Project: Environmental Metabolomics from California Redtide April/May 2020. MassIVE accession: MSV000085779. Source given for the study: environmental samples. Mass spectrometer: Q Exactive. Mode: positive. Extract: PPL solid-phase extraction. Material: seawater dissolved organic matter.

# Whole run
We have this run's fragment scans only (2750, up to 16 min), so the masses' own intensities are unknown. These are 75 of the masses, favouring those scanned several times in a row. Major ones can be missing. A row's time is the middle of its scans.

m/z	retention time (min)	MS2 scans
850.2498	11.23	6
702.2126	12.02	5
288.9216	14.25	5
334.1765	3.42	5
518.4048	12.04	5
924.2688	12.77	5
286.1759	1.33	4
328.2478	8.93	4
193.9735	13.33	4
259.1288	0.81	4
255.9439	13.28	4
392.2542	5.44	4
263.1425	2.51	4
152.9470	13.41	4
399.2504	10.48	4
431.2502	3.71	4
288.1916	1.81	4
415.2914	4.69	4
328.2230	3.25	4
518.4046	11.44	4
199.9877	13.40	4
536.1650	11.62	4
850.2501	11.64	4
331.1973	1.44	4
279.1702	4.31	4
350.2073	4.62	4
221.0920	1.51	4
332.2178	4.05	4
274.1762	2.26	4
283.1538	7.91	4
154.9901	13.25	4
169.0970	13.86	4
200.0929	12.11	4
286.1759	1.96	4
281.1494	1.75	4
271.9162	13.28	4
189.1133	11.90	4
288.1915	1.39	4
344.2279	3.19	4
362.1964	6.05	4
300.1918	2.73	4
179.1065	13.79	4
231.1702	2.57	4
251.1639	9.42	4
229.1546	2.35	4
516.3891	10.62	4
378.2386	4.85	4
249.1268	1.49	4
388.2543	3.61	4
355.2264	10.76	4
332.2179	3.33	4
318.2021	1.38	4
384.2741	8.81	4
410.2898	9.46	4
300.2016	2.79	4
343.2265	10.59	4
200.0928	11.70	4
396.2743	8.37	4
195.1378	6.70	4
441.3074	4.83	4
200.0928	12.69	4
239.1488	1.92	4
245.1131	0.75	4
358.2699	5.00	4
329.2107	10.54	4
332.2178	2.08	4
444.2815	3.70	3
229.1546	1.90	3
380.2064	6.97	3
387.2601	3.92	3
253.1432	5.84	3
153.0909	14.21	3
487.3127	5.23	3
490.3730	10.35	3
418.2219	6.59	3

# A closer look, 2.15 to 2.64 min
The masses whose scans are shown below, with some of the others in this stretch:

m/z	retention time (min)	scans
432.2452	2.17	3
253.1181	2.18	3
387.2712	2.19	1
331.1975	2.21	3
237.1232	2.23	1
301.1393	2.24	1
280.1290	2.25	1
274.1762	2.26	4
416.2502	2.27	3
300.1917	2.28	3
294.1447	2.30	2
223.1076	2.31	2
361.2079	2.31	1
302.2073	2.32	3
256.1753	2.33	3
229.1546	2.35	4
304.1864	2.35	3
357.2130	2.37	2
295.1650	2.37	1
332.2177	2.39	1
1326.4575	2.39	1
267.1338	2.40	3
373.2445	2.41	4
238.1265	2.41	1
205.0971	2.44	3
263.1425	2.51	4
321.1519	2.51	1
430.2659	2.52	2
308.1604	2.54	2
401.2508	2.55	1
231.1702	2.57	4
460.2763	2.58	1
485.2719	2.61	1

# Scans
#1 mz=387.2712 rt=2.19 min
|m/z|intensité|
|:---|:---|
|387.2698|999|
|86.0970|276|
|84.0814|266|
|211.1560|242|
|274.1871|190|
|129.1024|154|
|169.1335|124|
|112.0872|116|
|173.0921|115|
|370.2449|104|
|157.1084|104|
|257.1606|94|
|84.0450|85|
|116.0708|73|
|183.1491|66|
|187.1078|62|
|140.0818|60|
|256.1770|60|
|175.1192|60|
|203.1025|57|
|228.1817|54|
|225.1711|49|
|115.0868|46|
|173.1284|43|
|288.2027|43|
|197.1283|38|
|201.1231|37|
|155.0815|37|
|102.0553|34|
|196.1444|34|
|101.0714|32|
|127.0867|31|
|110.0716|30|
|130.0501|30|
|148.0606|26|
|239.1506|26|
Tentatively isoleucylvalylarginine, CCC(C)C(N)C(=O)NC(C(=O)NC(CCCN=C(N)N)C(=O)O)C(C)C or a related isomer (C17H34N6O4, [M+H]+). (p = 0.51).
Peak formulas, by exact mass: 84.0450 = C4H6NO+; 84.0814 = C5H10N+; 86.0970 = C5H12N+; 101.0714 = C4H9N2O+; 102.0553 = C4H8NO2+; 110.0716 = C5H8N3+; 112.0872 = C5H10N3+; 115.0868 = C5H11N2O+; 116.0708 = C5H10NO2+; 127.0867 = C6H11N2O+; 129.1024 = C6H13N2O+; 130.0501 = C5H8NO3+; 140.0818 = C6H10N3O+; 148.0606 = C5H10NO4+; 155.0815 = C7H11N2O2+; 157.1084 = C6H13N4O+; 169.1335 = C9H17N2O+; 173.0921 = C7H13N2O3+; 173.1284 = C8H17N2O2+; 175.1192 = C6H15N4O2+; 183.1491 = C10H19N2O+; 187.1078 = C8H15N2O3+; 196.1444 = C10H18N3O+; 197.1283 = C10H17N2O2+; 201.1231 = C9H17N2O3+; 203.1025 = C8H15N2O4+; 211.1560 = C10H19N4O+; 225.1711 = C11H21N4O+; 228.1817 = C10H22N5O+; 239.1506 = C11H19N4O2+; 256.1770 = C11H22N5O2+; 257.1606 = C11H21N4O3+; 274.1871 = C11H24N5O3+; 288.2027 = C12H26N5O3+ (loss of C5H9NO); 370.2449 = C17H32N5O4+ (loss of NH3); 387.2698 = C17H35N6O4+ precursor

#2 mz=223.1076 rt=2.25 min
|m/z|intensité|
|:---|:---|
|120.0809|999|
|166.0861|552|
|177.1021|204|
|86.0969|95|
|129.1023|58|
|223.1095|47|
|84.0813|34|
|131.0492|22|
Glycyl-L-phenylalanine, C11H14N2O3, [M+H]+, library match (level 2). SMILES NCC(=O)NC(Cc1ccccc1)C(=O)O Isomers are not excluded.
Peak formulas, by exact mass: 120.0809 = C8H10N+ phenylalanine immonium; 131.0492 = C9H7O+ (loss of C2H8N2O2); 166.0861 = C9H12NO2+ (loss of C2H3NO); 177.1021 = C10H13N2O+ (loss of CH2O2); 223.1095 = C11H15N2O3+ precursor

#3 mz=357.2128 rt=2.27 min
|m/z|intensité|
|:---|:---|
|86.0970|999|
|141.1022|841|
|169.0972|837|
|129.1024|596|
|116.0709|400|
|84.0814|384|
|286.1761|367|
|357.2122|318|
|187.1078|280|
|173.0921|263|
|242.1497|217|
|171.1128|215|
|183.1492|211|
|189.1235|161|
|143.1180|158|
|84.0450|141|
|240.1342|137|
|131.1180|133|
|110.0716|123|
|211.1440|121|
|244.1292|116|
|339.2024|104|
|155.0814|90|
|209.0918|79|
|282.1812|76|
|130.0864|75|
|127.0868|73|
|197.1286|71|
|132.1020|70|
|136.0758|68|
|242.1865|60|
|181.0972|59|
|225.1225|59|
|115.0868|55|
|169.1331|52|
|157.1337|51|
Likely formula C16H28N4O5 ([M+H]+, ion C16H29N4O5+). (p = 0.91). Class: Polypeptides.
Peak formulas, by exact mass: 84.0450 = C4H6NO+; 84.0814 = C5H10N+; 86.0970 = C5H12N+; 110.0716 = C5H8N3+; 115.0868 = C5H11N2O+; 116.0709 = C5H10NO2+; 127.0868 = C6H11N2O+; 129.1024 = C6H13N2O+; 130.0864 = C6H12NO2+; 131.1180 = C6H15N2O+; 132.1020 = C6H14NO2+; 136.0758 = C8H10NO+; 141.1022 = C7H13N2O+; 143.1180 = C7H15N2O+; 155.0814 = C7H11N2O2+; 157.1337 = C8H17N2O+; 169.0972 = C8H13N2O2+; 169.1331 = C9H17N2O+; 171.1128 = C8H15N2O2+; 173.0921 = C7H13N2O3+; 181.0972 = C9H13N2O2+; 183.1492 = C10H19N2O+; 187.1078 = C8H15N2O3+; 189.1235 = C8H17N2O3+; 197.1286 = C10H17N2O2+; 209.0918 = C10H13N2O3+; 211.1440 = C11H19N2O2+; 240.1342 = C11H18N3O3+; 242.1497 = C11H20N3O3+; 242.1865 = C12H24N3O2+; 244.1292 = C10H18N3O4+; 282.1812 = C14H24N3O3+ (loss of C2H5NO2); 286.1761 = C13H24N3O4+ (loss of C3H5NO); 339.2024 = C16H27N4O4+ (loss of H2O); 357.2122 = C16H29N4O5+ precursor

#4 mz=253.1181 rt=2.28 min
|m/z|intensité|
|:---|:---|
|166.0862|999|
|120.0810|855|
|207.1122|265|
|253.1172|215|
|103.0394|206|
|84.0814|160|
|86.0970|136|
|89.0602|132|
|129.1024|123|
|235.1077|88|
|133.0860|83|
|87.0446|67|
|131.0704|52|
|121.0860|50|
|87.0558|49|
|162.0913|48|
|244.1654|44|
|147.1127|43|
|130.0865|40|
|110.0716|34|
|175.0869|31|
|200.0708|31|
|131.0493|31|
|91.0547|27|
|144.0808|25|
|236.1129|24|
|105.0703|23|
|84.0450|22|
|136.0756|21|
Level 3: C12H16N2O4 | [M+H]+ | Ser-phe or isomer | NC(CO)C(=O)NC(Cc1ccccc1)C(=O)O.
Peak formulas, by exact mass: 84.0450 = C4H6NO+; 84.0814 = C5H10N+; 86.0970 = C5H12N+; 87.0558 = C3H7N2O+; 105.0703 = C8H9+; 120.0810 = C8H10N+; 129.1024 = C6H13N2O+; 130.0865 = C6H12NO2+; 131.0493 = C9H7O+; 136.0756 = C8H10NO+; 144.0808 = C10H10N+; 162.0913 = C10H12NO+ (loss of C2H5NO3); 166.0862 = C9H12NO2+ (loss of C3H5NO2); 207.1122 = C11H15N2O2+ (loss of CH2O2); 235.1077 = C12H15N2O3+ (loss of H2O); 253.1172 = C12H17N2O4+ precursor

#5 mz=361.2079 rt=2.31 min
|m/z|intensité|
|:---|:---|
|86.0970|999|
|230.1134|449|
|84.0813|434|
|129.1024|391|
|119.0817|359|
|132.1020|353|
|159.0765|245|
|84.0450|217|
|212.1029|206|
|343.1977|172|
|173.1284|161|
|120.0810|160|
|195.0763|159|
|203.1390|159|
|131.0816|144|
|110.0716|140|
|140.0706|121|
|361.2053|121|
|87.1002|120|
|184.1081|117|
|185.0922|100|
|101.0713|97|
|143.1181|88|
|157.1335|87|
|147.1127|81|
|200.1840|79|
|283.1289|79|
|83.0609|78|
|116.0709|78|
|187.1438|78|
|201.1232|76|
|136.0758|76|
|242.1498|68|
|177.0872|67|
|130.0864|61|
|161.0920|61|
Likely formula C15H28N4O6 ([M+H]+, ion C15H29N4O6+). (p = 0.97).
Peak formulas, by exact mass: 83.0609 = C4H7N2+; 84.0450 = C4H6NO+; 84.0813 = C5H10N+; 86.0970 = C5H12N+; 101.0713 = C4H9N2O+; 110.0716 = C5H8N3+; 116.0709 = C5H10NO2+; 119.0817 = C4H11N2O2+; 120.0810 = C8H10N+; 129.1024 = C6H13N2O+; 130.0864 = C6H12NO2+; 131.0816 = C5H11N2O2+; 132.1020 = C6H14NO2+; 136.0758 = C8H10NO+; 140.0706 = C7H10NO2+; 143.1181 = C7H15N2O+; 147.1127 = C6H15N2O2+; 157.1335 = C8H17N2O+; 159.0765 = C6H11N2O3+; 161.0920 = C6H13N2O3+; 173.1284 = C8H17N2O2+; 177.0872 = C6H13N2O4+; 184.1081 = C8H14N3O2+; 185.0922 = C8H13N2O3+; 187.1438 = C9H19N2O2+; 195.0763 = C9H11N2O3+; 201.1232 = C9H17N2O3+; 203.1390 = C9H19N2O3+; 212.1029 = C9H14N3O3+; 230.1134 = C9H16N3O4+; 242.1498 = C11H20N3O3+; 283.1289 = C13H19N2O5+; 343.1977 = C15H27N4O5+ (loss of H2O); 361.2053 = C15H29N4O6+ precursor

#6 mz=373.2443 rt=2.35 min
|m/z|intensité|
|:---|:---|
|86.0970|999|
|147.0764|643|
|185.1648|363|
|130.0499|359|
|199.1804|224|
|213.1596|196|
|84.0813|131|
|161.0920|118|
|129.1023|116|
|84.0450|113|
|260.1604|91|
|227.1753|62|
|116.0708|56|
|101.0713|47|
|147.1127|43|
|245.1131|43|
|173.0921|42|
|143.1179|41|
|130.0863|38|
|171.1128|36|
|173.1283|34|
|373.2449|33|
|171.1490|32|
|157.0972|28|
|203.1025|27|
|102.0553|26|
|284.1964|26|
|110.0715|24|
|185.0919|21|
Likely formula C17H32N4O5 ([M+H]+, ion C17H33N4O5+). (p = 0.99).
Peak formulas, by exact mass: 84.0450 = C4H6NO+; 84.0813 = C5H10N+; 86.0970 = C5H12N+; 101.0713 = C4H9N2O+; 116.0708 = C5H10NO2+; 129.1023 = C6H13N2O+; 130.0499 = C5H8NO3+; 143.1179 = C7H15N2O+; 147.0764 = C5H11N2O3+; 147.1127 = C6H15N2O2+; 161.0920 = C6H13N2O3+; 173.0921 = C7H13N2O3+; 185.1648 = C10H21N2O+; 199.1804 = C11H23N2O+; 213.1596 = C11H21N2O2+; 227.1753 = C12H23N2O2+; 245.1131 = C10H17N2O5+; 260.1604 = C11H22N3O4+; 373.2449 = C17H33N4O5+ precursor

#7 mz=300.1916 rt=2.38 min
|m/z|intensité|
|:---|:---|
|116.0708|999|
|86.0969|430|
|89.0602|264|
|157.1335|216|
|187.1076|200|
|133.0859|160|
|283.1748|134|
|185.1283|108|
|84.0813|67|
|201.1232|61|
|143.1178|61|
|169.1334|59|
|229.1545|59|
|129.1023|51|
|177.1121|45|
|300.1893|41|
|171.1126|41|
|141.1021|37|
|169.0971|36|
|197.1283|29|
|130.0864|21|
Likely formula C14H25N3O4 ([M+H]+, ion C14H26N3O4+). (p = 1.00).
Peak formulas, by exact mass: 84.0813 = C5H10N+; 86.0969 = C5H12N+; 116.0708 = C5H10NO2+; 129.1023 = C6H13N2O+; 143.1178 = C7H15N2O+; 157.1335 = C8H17N2O+; 169.1334 = C9H17N2O+; 171.1126 = C8H15N2O2+; 185.1283 = C9H17N2O2+; 187.1076 = C8H15N2O3+; 201.1232 = C9H17N2O3+ (loss of C5H9NO); 229.1545 = C11H21N2O3+ (loss of C3H5NO); 300.1893 = C14H26N3O4+ precursor

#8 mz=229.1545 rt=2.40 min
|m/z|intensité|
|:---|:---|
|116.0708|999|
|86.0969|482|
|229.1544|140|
Likely formula C11H20N2O3 ([M+H]+, ion C11H21N2O3+). (p = 0.99).
Peak formulas, by exact mass: 86.0969 = C5H12N+; 116.0708 = C5H10NO2+; 229.1544 = C11H21N2O3+ precursor
Ranked candidates for C11H20N2O3 [M+H]+: 29% H-Ile-Pro-OH, CCC(C)C(N)C(=O)N1CCCC1C(=O)O; 17% Leucylproline, CC(C)CC(N)C(=O)N1CCCC1C(=O)O; 54% other

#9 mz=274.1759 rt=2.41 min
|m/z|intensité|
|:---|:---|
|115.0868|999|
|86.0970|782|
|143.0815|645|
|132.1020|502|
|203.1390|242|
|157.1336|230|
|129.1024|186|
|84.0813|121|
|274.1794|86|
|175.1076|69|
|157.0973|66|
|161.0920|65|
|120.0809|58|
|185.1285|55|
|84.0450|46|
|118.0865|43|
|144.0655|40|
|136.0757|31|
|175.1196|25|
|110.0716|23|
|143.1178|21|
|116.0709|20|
Likely formula C12H23N3O4 ([M+H]+, ion C12H24N3O4+). (p = 0.97).
Peak formulas, by exact mass: 84.0450 = C4H6NO+; 84.0813 = C5H10N+; 86.0970 = C5H12N+; 115.0868 = C5H11N2O+; 118.0865 = C5H12NO2+; 120.0809 = C8H10N+; 129.1024 = C6H13N2O+; 132.1020 = C6H14NO2+; 143.0815 = C6H11N2O2+; 157.0973 = C7H13N2O2+; 157.1336 = C8H17N2O+; 161.0920 = C6H13N2O3+; 175.1076 = C7H15N2O3+ (loss of C5H9NO); 185.1285 = C9H17N2O2+ (loss of C3H7NO2); 203.1390 = C9H19N2O3+ (loss of C3H5NO)
Ranked candidates for C12H23N3O4 [M+H]+: 19% Ala-Ala-Leu, CC(C)CC(NC(=O)C(C)NC(=O)C(C)N)C(=O)O; 14% Ala-Ala-Ile, CCC(C)C(NC(=O)C(C)NC(=O)C(C)N)C(=O)O; 67% other

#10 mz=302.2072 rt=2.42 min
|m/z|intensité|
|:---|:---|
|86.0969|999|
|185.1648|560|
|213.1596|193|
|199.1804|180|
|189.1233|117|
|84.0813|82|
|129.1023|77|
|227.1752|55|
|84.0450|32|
Likely formula C14H27N3O4 ([M+H]+, ion C14H28N3O4+). (p = 1.00).
Peak formulas, by exact mass: 84.0813 = C5H10N+; 86.0969 = C5H12N+; 129.1023 = C6H13N2O+; 185.1648 = C10H21N2O+; 189.1233 = C8H17N2O3+; 199.1804 = C11H23N2O+; 213.1596 = C11H21N2O2+ (loss of C3H7NO2); 227.1752 = C12H23N2O2+ (loss of C2H5NO2)

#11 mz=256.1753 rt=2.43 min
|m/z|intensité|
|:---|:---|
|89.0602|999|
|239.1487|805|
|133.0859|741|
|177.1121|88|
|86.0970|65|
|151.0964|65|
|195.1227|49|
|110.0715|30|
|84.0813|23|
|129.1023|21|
C10H22O6, seen as [M+NH4]+; assigned to pentaethylene glycol, OCCOCCOCCOCCOCCO. (p = 0.91).
Peak formulas, by exact mass: 89.0602 = C4H9O2+; 151.0964 = C6H15O4+; 177.1121 = C8H17O4+; 195.1227 = C8H19O5+ (loss of C2H7NO); 239.1487 = C10H23O6+ (loss of NH3)
Ranked candidates for C10H22O6 [M+NH4]+: 91% pentaethylene glycol, OCCOCCOCCOCCOCCO; 9% other

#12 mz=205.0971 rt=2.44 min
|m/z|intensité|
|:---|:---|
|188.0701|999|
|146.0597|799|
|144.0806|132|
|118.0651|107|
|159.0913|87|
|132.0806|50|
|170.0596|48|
Tryptophan, C11H12N2O2, [M+H]+, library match (level 2). SMILES NC(Cc1c[nH]c2ccccc12)C(=O)O Could also be O=C(O)CNCc1c[nH]c2ccccc12.
Peak formulas, by exact mass: 118.0651 = C8H8N+ (loss of C3H5NO2); 132.0806 = C9H10N+ (loss of C2H3NO2); 144.0806 = C10H10N+ (loss of CH3NO2); 146.0597 = C9H8NO+ (loss of C2H5NO); 159.0913 = C10H11N2+ (loss of CH2O2); 170.0596 = C11H8NO+ (loss of H2O + NH3); 188.0701 = C11H10NO2+ (loss of NH3)

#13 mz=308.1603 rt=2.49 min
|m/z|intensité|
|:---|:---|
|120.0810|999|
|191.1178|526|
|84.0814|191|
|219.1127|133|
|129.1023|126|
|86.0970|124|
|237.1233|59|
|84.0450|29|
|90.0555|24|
Likely formula C15H21N3O4 ([M+H]+, ion C15H22N3O4+). (p = 1.00).
Peak formulas, by exact mass: 84.0814 = C5H10N+; 86.0970 = C5H12N+; 120.0810 = C8H10N+; 129.1023 = C6H13N2O+; 191.1178 = C11H15N2O+; 219.1127 = C12H15N2O2+ (loss of C3H7NO2); 237.1233 = C12H17N2O3+ (loss of C3H5NO)
Ranked candidates for C15H21N3O4 [M+H]+: 45% Phe-Ala-Ala, CC(NC(=O)C(C)NC(=O)C(N)Cc1ccccc1)C(=O)O; 4% H-Ala-Phe-Ala-OH, CC(N)C(=O)NC(Cc1ccccc1)C(=O)NC(C)C(=O)O; 51% other

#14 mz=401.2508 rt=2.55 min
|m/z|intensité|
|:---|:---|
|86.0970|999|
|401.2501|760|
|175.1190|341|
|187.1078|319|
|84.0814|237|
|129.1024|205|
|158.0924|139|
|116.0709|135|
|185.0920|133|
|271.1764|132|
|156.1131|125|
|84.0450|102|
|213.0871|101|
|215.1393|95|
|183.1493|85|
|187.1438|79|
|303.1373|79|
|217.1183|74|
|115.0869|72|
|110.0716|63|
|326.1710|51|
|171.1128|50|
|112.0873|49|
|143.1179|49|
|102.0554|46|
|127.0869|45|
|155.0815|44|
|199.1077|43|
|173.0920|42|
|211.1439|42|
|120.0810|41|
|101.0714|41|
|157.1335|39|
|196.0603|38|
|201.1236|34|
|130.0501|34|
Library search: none. Candidate ion formulas, none certain: C17H33N6O5+ 0.13. By mass alone: 171.1128 C8H15N2O2+, 158.0924 C6H12N3O2+, 156.1131 C7H14N3O+, 129.1024 C6H13N2O+, 116.0709 C5H10NO2+, 115.0869 C5H11N2O+, 110.0716 C5H8N3+, 86.0970 C5H12N+, 84.0814 C5H10N+, 84.0450 C4H6NO+. Commonly read as 86.0970 (leucine or isoleucine immonium), 84.0814 (lysine or pipecolate immonium), though other structures fit.

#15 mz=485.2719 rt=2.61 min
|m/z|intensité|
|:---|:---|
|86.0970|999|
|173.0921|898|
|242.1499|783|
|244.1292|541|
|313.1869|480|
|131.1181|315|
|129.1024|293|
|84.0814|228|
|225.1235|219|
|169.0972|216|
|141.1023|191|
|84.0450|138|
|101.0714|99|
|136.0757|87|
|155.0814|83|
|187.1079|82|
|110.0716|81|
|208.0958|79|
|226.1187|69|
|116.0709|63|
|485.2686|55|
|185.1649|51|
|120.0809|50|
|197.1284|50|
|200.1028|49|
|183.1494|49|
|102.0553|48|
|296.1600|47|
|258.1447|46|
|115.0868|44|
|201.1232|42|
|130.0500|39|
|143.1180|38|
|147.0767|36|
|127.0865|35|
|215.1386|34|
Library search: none. Formula: undetermined. By mass alone: 173.0921 C7H13N2O3+, 169.0972 C8H13N2O2+, 155.0814 C7H11N2O2+, 141.1023 C7H13N2O+, 136.0757 C8H10NO+, 131.1181 C6H15N2O+, 129.1024 C6H13N2O+, 120.0809 C8H10N+, 116.0709 C5H10NO2+, 110.0716 C5H8N3+, 101.0714 C4H9N2O+, 86.0970 C5H12N+, 84.0814 C5H10N+, 84.0450 C4H6NO+. Commonly read as 86.0970 (leucine or isoleucine immonium), 84.0814 (lysine or pipecolate immonium), though other structures fit.

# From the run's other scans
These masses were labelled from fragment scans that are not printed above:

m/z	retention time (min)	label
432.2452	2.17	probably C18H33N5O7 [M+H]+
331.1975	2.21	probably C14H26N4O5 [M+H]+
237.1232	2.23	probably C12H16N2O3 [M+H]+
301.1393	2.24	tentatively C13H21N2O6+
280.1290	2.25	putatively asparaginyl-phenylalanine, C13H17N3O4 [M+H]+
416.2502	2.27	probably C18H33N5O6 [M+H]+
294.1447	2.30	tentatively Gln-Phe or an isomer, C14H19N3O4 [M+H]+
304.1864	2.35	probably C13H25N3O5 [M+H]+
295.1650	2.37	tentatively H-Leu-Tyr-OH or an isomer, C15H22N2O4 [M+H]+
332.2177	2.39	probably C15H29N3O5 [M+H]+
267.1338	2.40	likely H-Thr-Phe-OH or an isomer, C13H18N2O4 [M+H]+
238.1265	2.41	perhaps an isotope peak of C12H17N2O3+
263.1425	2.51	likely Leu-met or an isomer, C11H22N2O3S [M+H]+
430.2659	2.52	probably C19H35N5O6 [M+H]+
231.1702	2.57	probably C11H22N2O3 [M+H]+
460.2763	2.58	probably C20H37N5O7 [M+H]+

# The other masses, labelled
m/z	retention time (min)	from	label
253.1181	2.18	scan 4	tentatively Ser-phe or an isomer, C12H16N2O4 [M+H]+
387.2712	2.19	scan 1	tentatively isoleucylvalylarginine or an isomer, C17H34N6O4 [M+H]+
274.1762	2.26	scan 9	probably C12H23N3O4 [M+H]+
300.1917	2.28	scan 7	probably C14H25N3O4 [M+H]+
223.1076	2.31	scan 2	putatively Glycyl-L-phenylalanine, C11H14N2O3 [M+H]+
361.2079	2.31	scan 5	probably C15H28N4O6 [M+H]+
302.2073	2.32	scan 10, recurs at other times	probably C14H27N3O4 [M+H]+ (perhaps background, or a peak's tail)
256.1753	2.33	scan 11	pentaethylene glycol, C10H22O6 [M+NH4]+, usually a lab contaminant
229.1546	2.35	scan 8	probably C11H20N2O3 [M+H]+
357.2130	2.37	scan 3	probably C16H28N4O5 [M+H]+
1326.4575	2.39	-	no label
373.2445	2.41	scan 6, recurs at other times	probably C17H32N4O5 [M+H]+ (perhaps background, or a peak's tail)
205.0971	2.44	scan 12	putatively Tryptophan or an isomer, C11H12N2O2 [M+H]+
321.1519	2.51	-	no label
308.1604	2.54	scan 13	probably C15H21N3O4 [M+H]+
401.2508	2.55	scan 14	no label
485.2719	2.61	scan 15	no label